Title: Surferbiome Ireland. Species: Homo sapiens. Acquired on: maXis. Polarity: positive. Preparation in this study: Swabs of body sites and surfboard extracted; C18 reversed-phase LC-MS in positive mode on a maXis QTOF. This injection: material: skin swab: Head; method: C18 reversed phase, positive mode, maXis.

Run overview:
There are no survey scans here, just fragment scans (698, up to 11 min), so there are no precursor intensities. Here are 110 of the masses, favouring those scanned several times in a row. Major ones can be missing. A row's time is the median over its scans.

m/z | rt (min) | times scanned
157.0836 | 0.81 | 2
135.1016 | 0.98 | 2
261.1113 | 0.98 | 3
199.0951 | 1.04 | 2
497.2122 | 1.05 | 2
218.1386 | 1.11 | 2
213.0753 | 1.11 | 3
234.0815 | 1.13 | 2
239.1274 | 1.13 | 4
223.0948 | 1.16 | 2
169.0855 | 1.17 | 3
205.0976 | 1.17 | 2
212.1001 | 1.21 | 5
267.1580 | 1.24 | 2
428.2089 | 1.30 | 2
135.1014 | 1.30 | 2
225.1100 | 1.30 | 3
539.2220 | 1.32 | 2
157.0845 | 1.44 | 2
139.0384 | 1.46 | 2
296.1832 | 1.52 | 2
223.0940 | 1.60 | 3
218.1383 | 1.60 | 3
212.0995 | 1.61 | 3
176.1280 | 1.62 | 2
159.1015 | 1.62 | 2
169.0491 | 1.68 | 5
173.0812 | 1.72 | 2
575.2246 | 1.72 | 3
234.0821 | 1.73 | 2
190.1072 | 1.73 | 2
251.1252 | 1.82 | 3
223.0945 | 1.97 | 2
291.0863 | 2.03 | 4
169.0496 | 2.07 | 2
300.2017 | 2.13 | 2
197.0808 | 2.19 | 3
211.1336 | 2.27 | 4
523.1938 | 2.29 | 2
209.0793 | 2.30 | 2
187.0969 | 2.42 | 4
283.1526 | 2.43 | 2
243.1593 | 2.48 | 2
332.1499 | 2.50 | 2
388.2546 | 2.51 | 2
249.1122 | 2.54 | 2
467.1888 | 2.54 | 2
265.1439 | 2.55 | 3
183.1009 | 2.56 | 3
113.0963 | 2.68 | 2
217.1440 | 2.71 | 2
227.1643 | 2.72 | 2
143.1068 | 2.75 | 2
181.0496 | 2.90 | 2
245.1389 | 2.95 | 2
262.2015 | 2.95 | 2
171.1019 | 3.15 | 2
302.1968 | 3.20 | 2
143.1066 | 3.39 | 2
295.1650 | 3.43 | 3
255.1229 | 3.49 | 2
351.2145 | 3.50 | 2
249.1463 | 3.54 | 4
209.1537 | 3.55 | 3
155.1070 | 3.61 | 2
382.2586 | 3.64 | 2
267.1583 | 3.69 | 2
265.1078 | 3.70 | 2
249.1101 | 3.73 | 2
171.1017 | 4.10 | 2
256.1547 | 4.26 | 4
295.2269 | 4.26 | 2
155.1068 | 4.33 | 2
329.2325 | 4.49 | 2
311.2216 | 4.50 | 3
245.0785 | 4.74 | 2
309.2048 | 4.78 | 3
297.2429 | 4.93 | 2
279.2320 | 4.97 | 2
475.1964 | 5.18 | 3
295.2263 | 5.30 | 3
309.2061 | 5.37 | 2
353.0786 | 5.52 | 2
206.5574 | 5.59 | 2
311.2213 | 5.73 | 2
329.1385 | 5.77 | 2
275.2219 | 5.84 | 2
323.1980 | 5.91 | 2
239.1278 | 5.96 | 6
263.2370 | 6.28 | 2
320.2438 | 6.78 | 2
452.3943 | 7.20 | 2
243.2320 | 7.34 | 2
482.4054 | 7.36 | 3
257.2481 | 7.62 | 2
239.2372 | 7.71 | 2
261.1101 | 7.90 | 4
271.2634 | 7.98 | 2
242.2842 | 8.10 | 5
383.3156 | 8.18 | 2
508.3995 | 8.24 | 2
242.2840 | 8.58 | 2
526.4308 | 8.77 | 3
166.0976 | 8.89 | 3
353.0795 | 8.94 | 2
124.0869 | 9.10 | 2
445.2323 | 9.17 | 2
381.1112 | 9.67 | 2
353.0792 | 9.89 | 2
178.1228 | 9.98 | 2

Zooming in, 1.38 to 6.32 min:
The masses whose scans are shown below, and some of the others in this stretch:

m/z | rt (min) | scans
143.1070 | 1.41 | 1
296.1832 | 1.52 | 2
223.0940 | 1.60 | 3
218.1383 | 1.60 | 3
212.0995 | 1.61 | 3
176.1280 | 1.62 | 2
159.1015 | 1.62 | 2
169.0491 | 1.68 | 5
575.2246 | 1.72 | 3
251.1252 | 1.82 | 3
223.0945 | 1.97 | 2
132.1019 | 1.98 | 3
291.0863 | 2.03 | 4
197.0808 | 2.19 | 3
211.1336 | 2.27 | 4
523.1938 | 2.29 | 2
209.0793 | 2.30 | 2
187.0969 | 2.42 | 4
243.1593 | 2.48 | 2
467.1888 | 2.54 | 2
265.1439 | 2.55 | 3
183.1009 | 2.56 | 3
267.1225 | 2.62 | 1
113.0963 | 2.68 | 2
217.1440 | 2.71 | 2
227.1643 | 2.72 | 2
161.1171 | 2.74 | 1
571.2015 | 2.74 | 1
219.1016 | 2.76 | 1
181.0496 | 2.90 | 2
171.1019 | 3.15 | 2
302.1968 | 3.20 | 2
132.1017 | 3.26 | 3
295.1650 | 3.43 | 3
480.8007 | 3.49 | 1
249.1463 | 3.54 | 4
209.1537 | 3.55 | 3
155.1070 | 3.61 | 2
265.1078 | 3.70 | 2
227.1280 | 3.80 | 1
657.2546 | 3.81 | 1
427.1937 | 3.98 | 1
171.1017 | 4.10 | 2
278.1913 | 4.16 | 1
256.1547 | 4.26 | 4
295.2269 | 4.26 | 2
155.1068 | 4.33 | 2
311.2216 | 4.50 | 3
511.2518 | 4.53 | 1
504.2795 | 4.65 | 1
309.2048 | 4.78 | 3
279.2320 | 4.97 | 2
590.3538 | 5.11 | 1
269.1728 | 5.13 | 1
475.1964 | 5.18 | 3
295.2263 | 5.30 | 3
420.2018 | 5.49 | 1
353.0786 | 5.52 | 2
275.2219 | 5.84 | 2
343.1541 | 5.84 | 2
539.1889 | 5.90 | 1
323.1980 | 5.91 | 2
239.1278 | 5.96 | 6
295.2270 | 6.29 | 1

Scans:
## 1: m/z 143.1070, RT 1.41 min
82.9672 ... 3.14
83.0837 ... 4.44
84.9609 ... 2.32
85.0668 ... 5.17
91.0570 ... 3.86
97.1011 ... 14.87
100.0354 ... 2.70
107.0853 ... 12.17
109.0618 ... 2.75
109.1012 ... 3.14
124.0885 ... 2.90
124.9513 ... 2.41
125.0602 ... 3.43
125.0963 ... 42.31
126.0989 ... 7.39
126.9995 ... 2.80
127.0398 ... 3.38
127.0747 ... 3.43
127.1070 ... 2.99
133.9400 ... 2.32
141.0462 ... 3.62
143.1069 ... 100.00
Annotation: Composition C8H15O2+; not identified further. (p = 1.00).
Peaks: 143.1069 C8H15O2+ (precursor); 127.0747 C7H11O2+ (CH4 lost); 125.0963 C8H13O+ (H2O lost); 107.0853 C8H11+ (2 H2O lost); 97.1011 C7H13+ (CH2O2 lost)
Possible structures for C8H14O2 [M+H]+ (probability): 0.24 gamma-Octanolactone, CCCCC1CCC(=O)O1; 0.09 CCCC1CCCC(=O)O1; 0.08 4,6-dimethyloxepan-2-one, CC1COC(=O)CC(C)C1; 0.59 other

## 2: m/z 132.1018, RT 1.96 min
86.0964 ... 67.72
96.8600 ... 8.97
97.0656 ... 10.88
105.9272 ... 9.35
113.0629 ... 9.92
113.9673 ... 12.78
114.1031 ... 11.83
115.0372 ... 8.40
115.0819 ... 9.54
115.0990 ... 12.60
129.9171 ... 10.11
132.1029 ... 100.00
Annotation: C6H14NO2+; most likely C6H13NO2 as [M+H]+. No structure assigned. (p = 0.97).
Peaks: 132.1029 C6H14NO2+ (precursor); 97.0656 C6H9O+ (H2O + NH3 lost); 86.0964 C5H12N+ (CH2O2 lost)
Possible structures for C6H13NO2 [M+H]+ (probability): 0.15 Leucine, CC(C)CC(N)C(=O)O; 0.05 Isoleucine, CCC(C)C(N)C(=O)O; 0.80 other

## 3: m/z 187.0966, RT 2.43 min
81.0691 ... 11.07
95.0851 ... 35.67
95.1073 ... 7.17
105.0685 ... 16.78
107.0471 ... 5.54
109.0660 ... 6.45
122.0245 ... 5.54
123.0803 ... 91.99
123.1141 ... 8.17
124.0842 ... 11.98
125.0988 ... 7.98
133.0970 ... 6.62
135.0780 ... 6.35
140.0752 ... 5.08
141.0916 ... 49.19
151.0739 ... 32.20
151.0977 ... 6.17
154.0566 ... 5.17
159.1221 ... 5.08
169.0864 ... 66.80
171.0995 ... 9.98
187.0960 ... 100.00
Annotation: C9H15O4+; most likely C9H14O4 as [M+H]+. No structure assigned. (p = 0.93).
Peaks: 187.0960 C9H15O4+ (precursor); 169.0864 C9H13O3+ (H2O lost); 141.0916 C8H13O2+ (CH2O2 lost); 123.0803 C8H11O+ (CH2O2 + H2O lost); 95.0851 C7H11+ (C2H4O4 lost); 81.0691 C6H9+
Possible structures for C9H14O4 [M+H]+ (probability): 0.06 3-(7-oxooxepan-2-yl)propanoic acid, O=C(O)CCC1CCCCC(=O)O1; 0.94 other

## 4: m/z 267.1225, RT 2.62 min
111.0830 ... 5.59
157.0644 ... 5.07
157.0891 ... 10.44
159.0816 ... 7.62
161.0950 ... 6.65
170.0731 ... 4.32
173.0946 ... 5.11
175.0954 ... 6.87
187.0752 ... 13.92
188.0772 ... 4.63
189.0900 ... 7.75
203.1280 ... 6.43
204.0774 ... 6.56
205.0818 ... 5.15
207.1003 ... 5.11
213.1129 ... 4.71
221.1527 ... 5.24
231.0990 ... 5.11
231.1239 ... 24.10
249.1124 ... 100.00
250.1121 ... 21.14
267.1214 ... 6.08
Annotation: Composition C14H19O5+; not identified further. (p = 1.00).
Peaks: 267.1214 C14H19O5+ (precursor); 249.1124 C14H17O4+ (H2O lost); 213.1129 C11H17O4+ (C3H2O lost); 207.1003 C12H15O3+ (C2H4O2 lost); 189.0900 C12H13O2+ (C2H6O3 lost); 187.0752 C12H11O2+; 175.0954 C8H15O4+ (C6H4O lost); 161.0950 C11H13O+; 157.0644 C11H9O+

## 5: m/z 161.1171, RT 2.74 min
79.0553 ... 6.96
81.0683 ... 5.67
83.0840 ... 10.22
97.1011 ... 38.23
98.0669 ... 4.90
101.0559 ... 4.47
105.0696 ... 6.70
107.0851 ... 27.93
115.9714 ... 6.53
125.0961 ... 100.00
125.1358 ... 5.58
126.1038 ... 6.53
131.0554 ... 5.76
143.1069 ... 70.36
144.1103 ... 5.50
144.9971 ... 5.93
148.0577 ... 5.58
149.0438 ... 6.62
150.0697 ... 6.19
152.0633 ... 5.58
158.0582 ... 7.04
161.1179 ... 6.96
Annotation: C8H17O3+; most likely C8H16O3 as [M+H]+. No structure assigned. (p = 0.96).
Peaks: 161.1179 C8H17O3+ (precursor); 143.1069 C8H15O2+ (H2O lost); 125.0961 C8H13O+ (2 H2O lost); 107.0851 C8H11+ (3 H2O lost); 97.1011 C7H13+ (CH2O2 + H2O lost)
Possible structures for C8H16O3 [M+H]+ (probability): 0.26 3-Hydroxyoctanoic acid, CCCCCC(O)CC(=O)O; 0.18 8-Hydroxyoctanoic acid, O=C(O)CCCCCCCO; 0.10 7-Hydroxyoctanoic acid, CC(O)CCCCCC(=O)O; 0.46 other

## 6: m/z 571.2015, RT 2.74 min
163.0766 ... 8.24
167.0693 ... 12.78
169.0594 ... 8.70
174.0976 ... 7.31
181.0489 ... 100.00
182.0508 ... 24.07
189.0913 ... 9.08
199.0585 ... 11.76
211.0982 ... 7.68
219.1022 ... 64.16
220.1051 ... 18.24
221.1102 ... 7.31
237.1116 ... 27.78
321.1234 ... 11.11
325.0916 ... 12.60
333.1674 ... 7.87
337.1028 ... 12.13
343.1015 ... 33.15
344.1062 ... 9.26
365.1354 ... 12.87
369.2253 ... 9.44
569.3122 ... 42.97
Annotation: C26H35O14+; most likely C26H34O14 as [M+H]+. No structure assigned. A better scan would help confirm this. (p = 0.81).
Peaks: 343.1015 C15H19O9+; 325.0916 C15H17O8+; 237.1116 C13H17O4+; 219.1022 C13H15O3+; 189.0913 C12H13O2+; 181.0489 C9H9O4+; 167.0693 C9H11O3+

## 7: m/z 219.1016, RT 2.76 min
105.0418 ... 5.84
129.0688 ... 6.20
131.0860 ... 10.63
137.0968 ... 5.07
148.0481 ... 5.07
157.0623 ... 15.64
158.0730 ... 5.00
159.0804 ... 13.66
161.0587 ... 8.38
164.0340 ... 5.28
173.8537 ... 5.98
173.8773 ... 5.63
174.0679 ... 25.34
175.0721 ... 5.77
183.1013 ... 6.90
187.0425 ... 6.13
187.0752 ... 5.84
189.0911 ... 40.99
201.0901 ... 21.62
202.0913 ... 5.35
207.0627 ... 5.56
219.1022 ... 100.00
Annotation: Composition C13H15O3+; not identified further. (p = 0.99).
Peaks: 219.1022 C13H15O3+ (precursor); 201.0901 C13H13O2+ (H2O lost); 189.0911 C12H13O2+ (CH2O lost); 187.0752 C12H11O2+ (CH4O lost); 174.0679 C11H10O2+•; 161.0587 C10H9O2+ (C3H6O lost); 159.0804 C11H11O+ (C2H4O2 lost); 158.0730 C11H10O+•; 137.0968 C9H13O+ (C4H2O2 lost); 131.0860 C10H11+ (C3H4O3 lost)
Possible structures for C13H16O4 [M+H-H2O]+ (probability): 0.19 CC(=O)c1ccc2c(c1)C(O)C(C(C)(C)O)O2; 0.81 other

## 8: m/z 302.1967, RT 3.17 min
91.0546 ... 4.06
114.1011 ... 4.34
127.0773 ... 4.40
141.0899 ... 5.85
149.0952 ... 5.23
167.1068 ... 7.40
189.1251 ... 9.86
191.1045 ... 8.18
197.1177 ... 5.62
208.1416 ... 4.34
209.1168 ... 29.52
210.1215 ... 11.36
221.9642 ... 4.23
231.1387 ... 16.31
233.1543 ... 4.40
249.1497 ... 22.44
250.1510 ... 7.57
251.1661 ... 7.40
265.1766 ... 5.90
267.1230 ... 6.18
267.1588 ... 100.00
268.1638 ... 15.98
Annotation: C15H28NO5+; most likely C15H24O5 as [M+NH4]+. No structure assigned. (p = 0.94).
Peaks: 267.1588 C15H23O4+ (H2O + NH3 lost); 249.1497 C15H21O3+ (2 H2O + NH3 lost); 231.1387 C15H19O2+; 209.1168 C12H17O3+; 197.1177 C11H17O3+; 167.1068 C10H15O2+; 149.0952 C10H13O+; 91.0546 C7H7+

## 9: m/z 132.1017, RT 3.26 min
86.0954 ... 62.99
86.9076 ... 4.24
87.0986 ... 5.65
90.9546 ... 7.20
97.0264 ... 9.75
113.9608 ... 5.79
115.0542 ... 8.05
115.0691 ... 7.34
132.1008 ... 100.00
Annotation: C6H14NO2+; most likely C6H13NO2 as [M+H]+. No structure assigned. (p = 0.96).
Peaks: 132.1008 C6H14NO2+ (precursor); 86.0954 C5H12N+ (CH2O2 lost)
Possible structures for C6H13NO2 [M+H]+ (probability): 0.05 Leucine, CC(C)CC(N)C(=O)O; 0.05 Isoleucine, CCC(C)C(N)C(=O)O; 0.90 other

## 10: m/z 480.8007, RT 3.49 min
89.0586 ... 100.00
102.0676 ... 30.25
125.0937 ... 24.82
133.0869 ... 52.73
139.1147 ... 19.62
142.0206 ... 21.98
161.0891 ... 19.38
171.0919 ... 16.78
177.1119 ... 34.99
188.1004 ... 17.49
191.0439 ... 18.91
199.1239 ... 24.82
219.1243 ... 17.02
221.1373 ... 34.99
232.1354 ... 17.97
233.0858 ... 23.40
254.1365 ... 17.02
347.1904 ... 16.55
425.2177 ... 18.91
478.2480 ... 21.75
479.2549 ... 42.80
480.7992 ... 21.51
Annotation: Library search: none. No formula scored well. Low-mass fragments fit 133.0869 C6H13O3+. Commonly read as 133.0869 (polyethylene glycol unit), though other structures fit.

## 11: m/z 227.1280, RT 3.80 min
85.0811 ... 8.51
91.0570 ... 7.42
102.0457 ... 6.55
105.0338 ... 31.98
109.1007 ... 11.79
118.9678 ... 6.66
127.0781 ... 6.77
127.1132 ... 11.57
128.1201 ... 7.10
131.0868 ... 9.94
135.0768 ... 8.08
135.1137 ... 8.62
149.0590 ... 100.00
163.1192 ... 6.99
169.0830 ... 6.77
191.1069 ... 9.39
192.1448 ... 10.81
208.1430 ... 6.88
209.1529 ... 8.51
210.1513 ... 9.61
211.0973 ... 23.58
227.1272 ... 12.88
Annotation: Composition C12H19O4+; not identified further. (p = 0.96).
Peaks: 227.1272 C12H19O4+ (precursor); 211.0973 C11H15O4+ (CH4 lost); 191.1069 C12H15O2+ (2 H2O lost); 149.0590 C9H9O2+; 109.1007 C8H13+; 105.0338 C7H5O+

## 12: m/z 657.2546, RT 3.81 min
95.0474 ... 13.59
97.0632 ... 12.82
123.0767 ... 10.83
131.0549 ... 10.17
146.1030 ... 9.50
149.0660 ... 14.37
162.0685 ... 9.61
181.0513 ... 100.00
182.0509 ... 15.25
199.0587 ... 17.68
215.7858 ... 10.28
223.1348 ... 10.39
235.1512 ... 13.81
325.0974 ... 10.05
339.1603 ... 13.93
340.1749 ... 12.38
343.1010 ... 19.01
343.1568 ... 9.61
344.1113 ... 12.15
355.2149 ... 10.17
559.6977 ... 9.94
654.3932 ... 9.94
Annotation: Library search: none. No formula scored well.

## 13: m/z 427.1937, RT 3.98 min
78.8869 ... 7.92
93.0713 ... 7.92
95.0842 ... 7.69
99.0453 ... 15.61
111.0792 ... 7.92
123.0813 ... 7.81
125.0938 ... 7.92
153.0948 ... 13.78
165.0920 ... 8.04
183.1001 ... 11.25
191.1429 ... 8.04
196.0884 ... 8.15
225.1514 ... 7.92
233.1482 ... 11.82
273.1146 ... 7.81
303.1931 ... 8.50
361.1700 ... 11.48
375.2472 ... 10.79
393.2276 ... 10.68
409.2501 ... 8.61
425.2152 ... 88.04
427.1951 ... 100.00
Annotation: Ion formula probably C19H32NaO9+. Another ion of the same compound would help confirm this.

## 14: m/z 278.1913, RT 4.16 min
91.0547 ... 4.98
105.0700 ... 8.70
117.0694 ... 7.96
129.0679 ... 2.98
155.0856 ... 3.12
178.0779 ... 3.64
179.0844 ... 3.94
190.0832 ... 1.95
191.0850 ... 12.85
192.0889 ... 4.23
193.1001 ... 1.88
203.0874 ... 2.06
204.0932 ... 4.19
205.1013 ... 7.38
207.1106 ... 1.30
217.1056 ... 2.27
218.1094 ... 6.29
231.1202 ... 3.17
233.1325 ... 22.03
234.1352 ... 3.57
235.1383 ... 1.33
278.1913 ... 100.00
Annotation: Composition C20H24N+; not identified further. (p = 1.00).
Peaks: 278.1913 C20H24N+ (precursor); 233.1325 C18H17+ (C2H7N lost); 218.1094 C17H14+•; 205.1013 C16H13+ (C4H11N lost); 204.0932 C16H12+•; 193.1001 C15H13+ (C5H11N lost); 191.0850 C15H11+ (C5H13N lost); 179.0844 C14H11+ (C6H13N lost); 178.0779 C14H10+•; 155.0856 C12H11+; 117.0694 C9H9+; 105.0700 C8H9+; 91.0547 C7H7+

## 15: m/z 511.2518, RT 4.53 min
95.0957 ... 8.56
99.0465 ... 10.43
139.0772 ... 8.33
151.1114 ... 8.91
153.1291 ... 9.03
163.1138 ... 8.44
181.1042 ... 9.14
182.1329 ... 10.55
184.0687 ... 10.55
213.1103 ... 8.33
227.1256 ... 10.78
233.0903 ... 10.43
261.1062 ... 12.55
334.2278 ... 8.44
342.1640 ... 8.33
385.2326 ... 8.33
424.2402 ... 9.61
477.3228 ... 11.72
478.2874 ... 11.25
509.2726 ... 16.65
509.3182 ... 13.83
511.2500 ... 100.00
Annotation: Ion formula probably C24H40NaO10+. Another ion of the same compound would help confirm this.

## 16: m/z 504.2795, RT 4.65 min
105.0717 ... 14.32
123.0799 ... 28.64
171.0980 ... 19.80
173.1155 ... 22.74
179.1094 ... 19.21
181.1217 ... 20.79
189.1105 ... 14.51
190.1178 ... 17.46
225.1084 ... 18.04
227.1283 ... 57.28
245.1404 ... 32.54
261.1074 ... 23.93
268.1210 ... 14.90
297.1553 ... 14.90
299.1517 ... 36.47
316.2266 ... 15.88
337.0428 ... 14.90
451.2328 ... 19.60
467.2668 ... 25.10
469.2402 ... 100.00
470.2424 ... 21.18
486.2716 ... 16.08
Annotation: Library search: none. No formula scored well. Losses from the precursor: H2O + NH3 to 469.2402.

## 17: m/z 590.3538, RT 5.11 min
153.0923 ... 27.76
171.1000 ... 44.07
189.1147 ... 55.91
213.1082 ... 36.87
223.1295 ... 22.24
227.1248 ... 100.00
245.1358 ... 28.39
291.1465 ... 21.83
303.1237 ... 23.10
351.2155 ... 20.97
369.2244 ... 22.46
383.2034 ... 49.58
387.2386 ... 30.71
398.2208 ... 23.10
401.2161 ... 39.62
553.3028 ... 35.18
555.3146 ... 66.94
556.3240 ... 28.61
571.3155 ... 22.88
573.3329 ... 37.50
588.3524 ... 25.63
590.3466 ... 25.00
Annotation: Ion formula probably C29H52NO11+. A better scan would help confirm this.

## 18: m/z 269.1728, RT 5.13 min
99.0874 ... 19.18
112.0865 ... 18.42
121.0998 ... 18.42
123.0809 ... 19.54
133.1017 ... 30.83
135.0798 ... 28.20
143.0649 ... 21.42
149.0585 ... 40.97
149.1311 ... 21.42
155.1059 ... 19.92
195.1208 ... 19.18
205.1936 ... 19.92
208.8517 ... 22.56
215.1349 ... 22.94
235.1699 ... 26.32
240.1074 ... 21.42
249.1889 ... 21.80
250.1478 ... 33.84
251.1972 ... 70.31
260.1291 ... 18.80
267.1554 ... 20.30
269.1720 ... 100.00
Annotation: Ion formula probably C13H26NaO4+. Another ion of the same compound would help confirm this. Much of the strong signal is not assigned to this ion.

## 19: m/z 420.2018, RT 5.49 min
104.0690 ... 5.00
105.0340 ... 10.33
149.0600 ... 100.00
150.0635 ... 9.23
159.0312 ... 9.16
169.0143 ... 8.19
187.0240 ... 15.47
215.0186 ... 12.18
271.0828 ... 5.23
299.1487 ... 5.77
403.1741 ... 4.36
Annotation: Likely 2-[2-[2-(2-benzoyloxyethoxy)ethoxy]ethoxy]ethyl benzoate, O=C(OCCOCCOCCOCCOC(=O)c1ccccc1)c1ccccc1 (C22H26O7, [M+NH4]+). (p = 0.71). Class: Benzene and substituted derivatives.
Peaks: 403.1741 C22H27O7+ (NH3 lost); 299.1487 C15H23O6+; 271.0828 C12H15O7+; 215.0186 C8H7O7+; 187.0240 C7H7O6+; 149.0600 C9H9O2+; 105.0340 C7H5O+ benzoyl
Possible structures for C22H26O7 [M+NH4]+ (probability): 0.71 2-[2-[2-(2-benzoyloxyethoxy)ethoxy]ethoxy]ethyl benzoate, O=C(OCCOCCOCCOCCOC(=O)c1ccccc1)c1ccccc1; 0.29 other

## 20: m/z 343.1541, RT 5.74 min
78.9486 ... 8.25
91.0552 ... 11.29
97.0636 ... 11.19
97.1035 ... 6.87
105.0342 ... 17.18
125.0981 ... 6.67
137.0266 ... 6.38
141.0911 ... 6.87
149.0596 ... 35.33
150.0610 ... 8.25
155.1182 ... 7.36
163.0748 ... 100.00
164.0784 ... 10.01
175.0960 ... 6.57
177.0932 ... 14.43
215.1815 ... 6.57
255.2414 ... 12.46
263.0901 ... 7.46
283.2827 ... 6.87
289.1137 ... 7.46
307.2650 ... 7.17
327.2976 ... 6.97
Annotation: C20H23O5+; most likely C20H22O5 as [M+H]+. No structure assigned. (p = 0.97).
Peaks: 263.0901 C14H15O5+ (C6H8 lost); 175.0960 C8H15O4+; 163.0748 C10H11O2+; 149.0596 C9H9O2+; 141.0911 C8H13O2+; 105.0342 C7H5O+; 91.0552 C7H7+
Possible structures for C20H22O5 [M+H]+ (probability): 0.43 Di(propylene glycol) dibenzoate, CC(COCC(C)OC(=O)c1ccccc1)OC(=O)c1ccccc1; 0.03 2-(2-benzoyloxypropoxy)propyl benzoate, CC(COC(=O)c1ccccc1)OCC(C)OC(=O)c1ccccc1; 0.54 other

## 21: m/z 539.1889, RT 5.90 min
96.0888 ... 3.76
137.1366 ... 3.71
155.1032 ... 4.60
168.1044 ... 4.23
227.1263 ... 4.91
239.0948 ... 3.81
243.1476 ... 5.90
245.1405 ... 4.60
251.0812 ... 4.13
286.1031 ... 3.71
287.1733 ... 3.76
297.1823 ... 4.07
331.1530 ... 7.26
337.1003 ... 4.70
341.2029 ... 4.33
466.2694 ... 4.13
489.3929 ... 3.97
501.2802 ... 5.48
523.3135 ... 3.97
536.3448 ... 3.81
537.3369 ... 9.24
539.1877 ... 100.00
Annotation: Ion formula probably C27H32NaO10+. Another ion of the same compound would help confirm this.

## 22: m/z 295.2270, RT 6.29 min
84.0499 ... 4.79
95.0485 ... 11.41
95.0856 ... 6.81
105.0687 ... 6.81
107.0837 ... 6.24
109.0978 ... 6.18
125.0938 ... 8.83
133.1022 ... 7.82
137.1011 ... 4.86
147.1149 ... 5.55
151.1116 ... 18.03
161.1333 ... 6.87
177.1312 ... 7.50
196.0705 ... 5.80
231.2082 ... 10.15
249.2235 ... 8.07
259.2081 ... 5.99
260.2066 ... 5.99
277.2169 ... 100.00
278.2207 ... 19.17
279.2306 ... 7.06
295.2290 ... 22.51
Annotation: Composition C18H31O3+; not identified further. (p = 1.00).
Peaks: 295.2290 C18H31O3+ (precursor); 277.2169 C18H29O2+ (H2O lost); 161.1333 C12H17+; 151.1116 C10H15O+; 95.0856 C7H11+; 95.0485 C6H7O+

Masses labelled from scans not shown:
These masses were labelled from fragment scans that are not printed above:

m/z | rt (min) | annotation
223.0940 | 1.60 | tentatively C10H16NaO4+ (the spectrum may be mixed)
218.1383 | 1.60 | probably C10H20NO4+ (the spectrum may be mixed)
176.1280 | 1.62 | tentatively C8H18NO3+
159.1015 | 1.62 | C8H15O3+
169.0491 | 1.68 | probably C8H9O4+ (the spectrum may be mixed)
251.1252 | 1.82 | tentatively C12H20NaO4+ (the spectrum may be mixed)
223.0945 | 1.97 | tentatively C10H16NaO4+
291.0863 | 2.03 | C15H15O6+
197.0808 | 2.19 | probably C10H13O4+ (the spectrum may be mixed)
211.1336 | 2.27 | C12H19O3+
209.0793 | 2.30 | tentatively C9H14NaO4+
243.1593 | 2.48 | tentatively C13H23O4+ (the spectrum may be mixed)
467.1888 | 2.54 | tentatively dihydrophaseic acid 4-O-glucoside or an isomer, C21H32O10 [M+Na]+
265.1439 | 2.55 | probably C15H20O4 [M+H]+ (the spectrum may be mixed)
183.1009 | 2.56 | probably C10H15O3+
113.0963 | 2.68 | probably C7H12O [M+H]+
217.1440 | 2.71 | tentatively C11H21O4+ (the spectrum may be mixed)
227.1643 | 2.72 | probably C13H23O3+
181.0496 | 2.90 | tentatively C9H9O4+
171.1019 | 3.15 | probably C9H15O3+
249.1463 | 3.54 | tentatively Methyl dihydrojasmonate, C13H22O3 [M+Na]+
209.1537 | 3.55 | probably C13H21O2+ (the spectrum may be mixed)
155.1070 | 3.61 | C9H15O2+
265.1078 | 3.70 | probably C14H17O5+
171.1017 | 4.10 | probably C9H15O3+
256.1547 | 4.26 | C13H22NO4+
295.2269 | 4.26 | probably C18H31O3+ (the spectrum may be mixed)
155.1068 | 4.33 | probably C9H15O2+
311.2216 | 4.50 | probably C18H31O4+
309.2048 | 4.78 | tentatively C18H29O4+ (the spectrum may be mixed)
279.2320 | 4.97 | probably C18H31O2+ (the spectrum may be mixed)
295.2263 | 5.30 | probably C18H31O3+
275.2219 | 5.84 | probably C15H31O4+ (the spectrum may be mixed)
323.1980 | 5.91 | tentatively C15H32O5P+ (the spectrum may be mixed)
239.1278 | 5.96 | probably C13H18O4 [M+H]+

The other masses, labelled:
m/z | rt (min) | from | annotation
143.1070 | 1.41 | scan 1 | C8H15O2+
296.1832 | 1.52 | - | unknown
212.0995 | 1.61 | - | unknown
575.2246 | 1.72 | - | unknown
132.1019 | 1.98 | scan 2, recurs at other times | probably C6H13NO2 [M+H]+ (perhaps background, or a peak's tail)
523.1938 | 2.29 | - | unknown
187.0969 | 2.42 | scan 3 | probably C9H14O4 [M+H]+
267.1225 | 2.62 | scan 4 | C14H19O5+
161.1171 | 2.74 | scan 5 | probably C8H16O3 [M+H]+
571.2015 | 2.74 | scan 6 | probably C26H34O14 [M+H]+
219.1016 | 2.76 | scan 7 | C13H15O3+
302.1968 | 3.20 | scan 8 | probably C15H24O5 [M+NH4]+
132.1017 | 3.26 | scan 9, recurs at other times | probably C6H13NO2 [M+H]+ (perhaps background, or a peak's tail)
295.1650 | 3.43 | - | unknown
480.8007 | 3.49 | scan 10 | unknown
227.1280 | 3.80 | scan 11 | C12H19O4+
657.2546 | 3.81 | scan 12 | unknown
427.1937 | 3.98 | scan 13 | tentatively C19H32NaO9+
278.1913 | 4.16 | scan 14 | C20H24N+
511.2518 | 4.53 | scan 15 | tentatively C24H40NaO10+
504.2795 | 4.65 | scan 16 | unknown
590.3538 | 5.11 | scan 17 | tentatively C29H52NO11+
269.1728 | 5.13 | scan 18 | tentatively C13H26NaO4+ (the spectrum may be mixed)
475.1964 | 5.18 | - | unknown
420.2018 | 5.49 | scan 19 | likely 2-[2-[2-(2-benzoyloxyethoxy)ethoxy]ethoxy]ethyl benzoate, C22H26O7 [M+NH4]+, usually a lab contaminant
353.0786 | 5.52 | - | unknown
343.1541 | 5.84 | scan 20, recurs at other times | probably C20H22O5 [M+H]+ (perhaps background, or a peak's tail)
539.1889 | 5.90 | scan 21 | tentatively C27H32NaO10+
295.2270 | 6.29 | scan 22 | C18H31O3+